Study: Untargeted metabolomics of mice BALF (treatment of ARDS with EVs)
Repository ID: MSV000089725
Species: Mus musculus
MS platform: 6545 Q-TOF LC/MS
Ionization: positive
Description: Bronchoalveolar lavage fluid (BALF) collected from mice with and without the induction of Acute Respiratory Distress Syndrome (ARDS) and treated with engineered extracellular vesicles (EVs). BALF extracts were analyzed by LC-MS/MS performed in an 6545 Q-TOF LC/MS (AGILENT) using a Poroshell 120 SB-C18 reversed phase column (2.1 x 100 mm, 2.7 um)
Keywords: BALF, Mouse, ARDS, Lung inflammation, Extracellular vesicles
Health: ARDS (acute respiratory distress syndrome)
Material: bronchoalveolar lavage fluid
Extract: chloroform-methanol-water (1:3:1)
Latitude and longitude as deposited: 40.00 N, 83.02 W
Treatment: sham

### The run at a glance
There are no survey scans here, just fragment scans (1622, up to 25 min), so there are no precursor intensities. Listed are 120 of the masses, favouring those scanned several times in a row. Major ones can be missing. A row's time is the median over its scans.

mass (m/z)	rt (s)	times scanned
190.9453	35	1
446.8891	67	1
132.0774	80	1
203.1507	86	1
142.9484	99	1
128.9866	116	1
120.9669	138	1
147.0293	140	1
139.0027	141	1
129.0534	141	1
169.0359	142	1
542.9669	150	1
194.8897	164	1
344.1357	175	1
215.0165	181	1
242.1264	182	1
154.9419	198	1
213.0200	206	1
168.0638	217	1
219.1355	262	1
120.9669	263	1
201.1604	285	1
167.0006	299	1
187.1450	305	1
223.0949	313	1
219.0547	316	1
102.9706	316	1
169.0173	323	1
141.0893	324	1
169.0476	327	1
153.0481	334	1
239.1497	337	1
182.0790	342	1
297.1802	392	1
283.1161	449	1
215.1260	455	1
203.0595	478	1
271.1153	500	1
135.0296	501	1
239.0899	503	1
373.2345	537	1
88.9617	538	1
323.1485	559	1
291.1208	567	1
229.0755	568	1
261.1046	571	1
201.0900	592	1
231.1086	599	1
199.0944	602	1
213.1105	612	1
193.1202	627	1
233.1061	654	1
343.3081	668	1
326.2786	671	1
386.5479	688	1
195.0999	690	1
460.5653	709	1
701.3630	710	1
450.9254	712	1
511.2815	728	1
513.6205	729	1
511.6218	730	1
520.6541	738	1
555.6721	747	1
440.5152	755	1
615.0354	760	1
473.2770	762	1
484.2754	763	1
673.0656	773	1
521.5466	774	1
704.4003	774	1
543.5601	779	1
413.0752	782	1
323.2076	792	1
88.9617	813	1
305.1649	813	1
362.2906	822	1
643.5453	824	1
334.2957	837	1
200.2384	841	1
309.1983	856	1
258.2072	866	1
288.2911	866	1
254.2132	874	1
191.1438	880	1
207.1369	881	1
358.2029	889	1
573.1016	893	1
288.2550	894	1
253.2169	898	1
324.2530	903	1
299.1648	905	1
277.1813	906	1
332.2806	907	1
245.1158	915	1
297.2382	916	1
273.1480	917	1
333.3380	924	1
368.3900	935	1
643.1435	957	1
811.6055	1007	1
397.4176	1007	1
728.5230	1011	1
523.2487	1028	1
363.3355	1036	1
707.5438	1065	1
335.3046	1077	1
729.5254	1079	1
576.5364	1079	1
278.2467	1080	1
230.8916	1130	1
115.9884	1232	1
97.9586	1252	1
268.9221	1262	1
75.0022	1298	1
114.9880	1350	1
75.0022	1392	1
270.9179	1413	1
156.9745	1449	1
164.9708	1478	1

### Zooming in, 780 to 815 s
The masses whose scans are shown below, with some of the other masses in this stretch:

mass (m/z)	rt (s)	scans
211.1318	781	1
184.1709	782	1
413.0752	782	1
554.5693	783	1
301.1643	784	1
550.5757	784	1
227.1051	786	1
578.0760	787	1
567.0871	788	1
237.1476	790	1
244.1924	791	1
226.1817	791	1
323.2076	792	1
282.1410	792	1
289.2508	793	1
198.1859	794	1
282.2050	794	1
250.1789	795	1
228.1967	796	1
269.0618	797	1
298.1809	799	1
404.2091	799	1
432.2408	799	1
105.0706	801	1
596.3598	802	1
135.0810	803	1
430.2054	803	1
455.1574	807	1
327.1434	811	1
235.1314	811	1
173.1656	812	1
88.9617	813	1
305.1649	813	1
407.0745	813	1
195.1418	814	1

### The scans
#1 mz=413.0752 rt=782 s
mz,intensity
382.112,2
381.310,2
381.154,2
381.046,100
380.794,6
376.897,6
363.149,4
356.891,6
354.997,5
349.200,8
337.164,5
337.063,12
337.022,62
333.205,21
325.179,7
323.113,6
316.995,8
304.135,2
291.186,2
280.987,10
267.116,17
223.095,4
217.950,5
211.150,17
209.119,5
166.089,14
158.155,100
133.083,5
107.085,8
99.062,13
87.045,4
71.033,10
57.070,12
Losses from the precursor: CH4O to 381.046. Formula: undetermined. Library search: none.

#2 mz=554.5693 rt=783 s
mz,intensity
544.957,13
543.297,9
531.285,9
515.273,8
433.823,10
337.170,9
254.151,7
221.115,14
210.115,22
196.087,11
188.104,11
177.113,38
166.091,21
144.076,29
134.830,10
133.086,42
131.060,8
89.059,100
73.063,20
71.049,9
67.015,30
Formula: undetermined. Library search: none.

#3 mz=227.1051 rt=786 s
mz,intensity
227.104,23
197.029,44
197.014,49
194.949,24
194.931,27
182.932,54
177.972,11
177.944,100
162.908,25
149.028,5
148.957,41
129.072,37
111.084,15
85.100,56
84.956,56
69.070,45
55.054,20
Formula: undetermined. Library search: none.

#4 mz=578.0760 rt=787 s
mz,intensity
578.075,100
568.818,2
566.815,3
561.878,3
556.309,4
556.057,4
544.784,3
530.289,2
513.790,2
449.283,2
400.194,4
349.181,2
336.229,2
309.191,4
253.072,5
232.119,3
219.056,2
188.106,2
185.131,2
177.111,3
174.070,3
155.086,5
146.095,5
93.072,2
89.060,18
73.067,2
Formula: undetermined. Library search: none.

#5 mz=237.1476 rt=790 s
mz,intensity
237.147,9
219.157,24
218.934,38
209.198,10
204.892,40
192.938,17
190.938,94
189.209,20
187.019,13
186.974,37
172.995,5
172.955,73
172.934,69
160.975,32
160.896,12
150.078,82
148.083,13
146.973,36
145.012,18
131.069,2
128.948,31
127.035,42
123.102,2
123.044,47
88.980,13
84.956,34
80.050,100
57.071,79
Formula: undetermined. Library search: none.

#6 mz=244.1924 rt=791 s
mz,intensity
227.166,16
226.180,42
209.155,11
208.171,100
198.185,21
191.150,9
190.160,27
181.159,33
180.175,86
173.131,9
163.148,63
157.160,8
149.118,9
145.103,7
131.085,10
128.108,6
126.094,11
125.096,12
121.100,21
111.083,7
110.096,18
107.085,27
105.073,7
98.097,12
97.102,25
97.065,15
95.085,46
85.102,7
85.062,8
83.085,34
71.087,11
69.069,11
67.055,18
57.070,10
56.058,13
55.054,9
Likely formula C13H25NO3 ([M+H]+, ion C13H26NO3+). Confidence 0.99.
Peak assignments:
m/z 55.054 C4H7+
m/z 57.070 C4H9+
m/z 67.055 C5H7+
m/z 69.069 C5H9+
m/z 71.087 C5H11+
m/z 83.085 C6H11+
m/z 85.102 C6H13+
m/z 95.085 C7H11+
m/z 97.065 C6H9O+
m/z 97.102 C7H13+
m/z 98.097 C6H12N+
m/z 107.085 C8H11+
m/z 110.096 C7H12N+
m/z 121.100 C9H13+
m/z 125.096 C8H13O+
m/z 128.108 C7H14NO+
m/z 131.085 C10H11+
m/z 149.118 C7H17O3+
m/z 157.160 C10H21O+
m/z 163.148 C12H19+
m/z 180.175 C12H22N+
m/z 181.159 C12H21O+
m/z 190.160 C13H20N+
m/z 198.185 C12H24NO+
m/z 226.180 C13H24NO2+
Ranked candidates for C13H25NO3 [M+H]+:
13-amino-13-oxotridecanoic acid, NC(=O)CCCCCCCCCCCC(=O)O (in silico) (0.13)
none of these (0.87)

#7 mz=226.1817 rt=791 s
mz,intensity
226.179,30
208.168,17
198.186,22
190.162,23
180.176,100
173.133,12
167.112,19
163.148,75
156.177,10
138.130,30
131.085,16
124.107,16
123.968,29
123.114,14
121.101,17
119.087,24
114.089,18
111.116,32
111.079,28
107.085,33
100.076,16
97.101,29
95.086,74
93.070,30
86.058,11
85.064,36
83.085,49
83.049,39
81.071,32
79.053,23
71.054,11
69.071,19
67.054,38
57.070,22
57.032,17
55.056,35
Appears at about the same time as scan 6, and together they fit one molecule, C13H25NO3, as [M+H]+ there and [M+H-H2O]+ here. So this ion is probably C13H24NO2+.
Peak assignments:
m/z 57.070 C4H9+
m/z 67.054 C5H7+
m/z 69.071 C5H9+
m/z 79.053 C6H7+
m/z 81.071 C6H9+
m/z 83.049 C5H7O+
m/z 83.085 C6H11+
m/z 85.064 C5H9O+
m/z 93.070 C7H9+
m/z 95.086 C7H11+
m/z 97.101 C7H13+
m/z 100.076 C5H10NO+
m/z 107.085 C8H11+
m/z 111.116 C8H15+
m/z 121.101 C9H13+
m/z 131.085 C10H11+
m/z 163.148 C12H19+
m/z 173.133 C13H17+
m/z 180.176 C12H22N+
m/z 198.186 C12H24NO+
m/z 226.179 C13H24NO2+ (precursor)

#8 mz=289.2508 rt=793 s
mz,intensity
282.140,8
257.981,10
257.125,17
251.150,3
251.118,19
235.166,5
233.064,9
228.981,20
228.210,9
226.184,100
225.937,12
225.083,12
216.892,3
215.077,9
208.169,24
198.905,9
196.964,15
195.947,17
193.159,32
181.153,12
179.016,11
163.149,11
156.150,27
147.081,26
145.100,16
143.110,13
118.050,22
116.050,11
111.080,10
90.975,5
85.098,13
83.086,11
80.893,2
Formula: undetermined. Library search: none.

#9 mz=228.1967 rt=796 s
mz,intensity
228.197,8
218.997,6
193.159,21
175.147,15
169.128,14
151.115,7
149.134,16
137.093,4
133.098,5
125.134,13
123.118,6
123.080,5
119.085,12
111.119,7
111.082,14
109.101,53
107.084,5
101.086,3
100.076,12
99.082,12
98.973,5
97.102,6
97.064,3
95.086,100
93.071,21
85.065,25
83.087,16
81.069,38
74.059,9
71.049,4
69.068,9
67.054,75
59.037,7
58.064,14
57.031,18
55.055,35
Ion formula C13H26NO2+; adduct and structure open. Confidence 0.99.
Peak assignments:
m/z 55.055 C4H7+
m/z 67.054 C5H7+
m/z 71.049 C4H7O+
m/z 74.059 C3H8NO+
m/z 81.069 C6H9+
m/z 85.065 C5H9O+
m/z 93.071 C7H9+
m/z 95.086 C7H11+
m/z 97.102 C7H13+
m/z 100.076 C5H10NO+
m/z 109.101 C8H13+
m/z 119.085 C9H11+
m/z 123.080 C8H11O+
m/z 125.134 C9H17+
m/z 175.147 C13H19+
m/z 193.159 C13H21O+
m/z 228.197 C13H26NO2+ (precursor)

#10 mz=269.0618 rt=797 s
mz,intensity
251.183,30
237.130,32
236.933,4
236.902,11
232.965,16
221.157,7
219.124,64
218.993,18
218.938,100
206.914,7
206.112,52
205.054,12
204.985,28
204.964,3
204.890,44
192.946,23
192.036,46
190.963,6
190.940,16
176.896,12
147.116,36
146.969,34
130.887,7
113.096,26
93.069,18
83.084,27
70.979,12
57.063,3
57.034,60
Formula: undetermined. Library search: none.

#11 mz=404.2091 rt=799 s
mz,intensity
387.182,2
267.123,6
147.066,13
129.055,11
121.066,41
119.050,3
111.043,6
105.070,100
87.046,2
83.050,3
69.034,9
Likely formula C22H26O6 ([M+NH4]+, ion C22H30NO6+). Confidence 0.98.
Peak assignments:
m/z 69.034 C4H5O+
m/z 105.070 C8H9+
m/z 111.043 C6H7O2+
m/z 121.066 C8H9O+
m/z 129.055 C6H9O3+
m/z 147.066 C6H11O4+
m/z 267.123 C14H19O5+
Ranked candidates for C22H26O6 [M+NH4]+:
Cc1ccc(C2OC3COC(c4ccc(C)cc4)OC3C(C(O)CO)O2)cc1 (0.38)
Cc1ccc(C2OCC(C(O)C(O)C3COC(c4ccc(C)cc4)O3)O2)cc1 (0.09)
Cc1ccccc1C1OC2COC(c3ccccc3C)OC2C(C(O)CO)O1 (0.04)
Cc1ccc(C2OCC(C3OC(c4ccc(C)cc4)OC3C(O)CO)O2)cc1 (0.03)
none of these (0.46)

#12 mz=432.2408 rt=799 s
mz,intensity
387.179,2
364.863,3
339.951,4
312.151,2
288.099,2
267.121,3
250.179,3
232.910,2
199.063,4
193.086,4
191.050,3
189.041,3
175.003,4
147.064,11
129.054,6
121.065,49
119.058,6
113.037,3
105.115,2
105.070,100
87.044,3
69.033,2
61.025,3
Likely formula C24H30O6 ([M+NH4]+, ion C24H34NO6+). Confidence 0.95.
Peak assignments:
m/z 105.070 C8H9+
m/z 121.065 C8H9O+
m/z 129.054 C6H9O3+
m/z 193.086 C11H13O3+

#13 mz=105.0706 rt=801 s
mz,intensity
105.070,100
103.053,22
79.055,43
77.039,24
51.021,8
Ion formula C8H9+; adduct and structure open. Confidence 1.00.
Peak assignments:
m/z 77.039 C6H5+
m/z 79.055 C6H7+
m/z 105.070 C8H9+ (precursor)

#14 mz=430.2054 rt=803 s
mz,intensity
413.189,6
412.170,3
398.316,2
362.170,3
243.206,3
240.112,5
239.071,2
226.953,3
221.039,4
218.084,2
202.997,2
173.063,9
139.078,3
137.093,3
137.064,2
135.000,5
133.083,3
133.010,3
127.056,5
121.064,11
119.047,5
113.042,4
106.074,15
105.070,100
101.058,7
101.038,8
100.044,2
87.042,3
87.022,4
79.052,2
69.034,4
Formula: undetermined. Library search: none.

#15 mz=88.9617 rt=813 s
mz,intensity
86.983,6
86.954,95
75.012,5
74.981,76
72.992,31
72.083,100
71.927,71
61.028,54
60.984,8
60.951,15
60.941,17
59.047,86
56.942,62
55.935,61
Likely inorganic or metal-containing ion. This scan alone may not settle the call. Confidence 0.60.

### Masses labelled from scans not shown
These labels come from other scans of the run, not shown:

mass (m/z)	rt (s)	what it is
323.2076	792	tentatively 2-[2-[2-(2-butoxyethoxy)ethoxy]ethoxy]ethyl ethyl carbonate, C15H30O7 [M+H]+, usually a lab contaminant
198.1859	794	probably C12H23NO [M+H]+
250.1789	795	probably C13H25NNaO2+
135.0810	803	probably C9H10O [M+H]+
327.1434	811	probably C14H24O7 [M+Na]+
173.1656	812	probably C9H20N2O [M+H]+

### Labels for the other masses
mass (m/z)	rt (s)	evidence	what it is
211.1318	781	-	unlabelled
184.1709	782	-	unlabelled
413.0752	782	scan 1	unlabelled
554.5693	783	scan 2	unlabelled
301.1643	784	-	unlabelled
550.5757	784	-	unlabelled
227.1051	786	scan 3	unlabelled
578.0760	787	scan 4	unlabelled
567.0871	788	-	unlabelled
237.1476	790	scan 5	unlabelled
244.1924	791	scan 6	probably C13H25NO3 [M+H]+
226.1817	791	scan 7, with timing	probably [M+H-H2O]+ of the molecule that gives 244.1924 (C13H25NO3)
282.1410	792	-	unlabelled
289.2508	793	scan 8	unlabelled
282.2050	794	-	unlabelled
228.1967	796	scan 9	C13H26NO2+
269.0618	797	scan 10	unlabelled
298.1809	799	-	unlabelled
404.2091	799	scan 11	probably C22H26O6 [M+NH4]+
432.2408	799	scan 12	probably C24H30O6 [M+NH4]+
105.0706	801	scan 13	C8H9+
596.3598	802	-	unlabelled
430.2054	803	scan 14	unlabelled
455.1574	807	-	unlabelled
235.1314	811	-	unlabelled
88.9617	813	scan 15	probably an inorganic or metal-containing ion
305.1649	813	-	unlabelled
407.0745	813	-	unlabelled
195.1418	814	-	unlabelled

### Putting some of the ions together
- At 791 s, 2 masses probably come from one molecule, C13H25NO3: 244.1924 [M+H]+ and 226.1817 [M+H-H2O]+.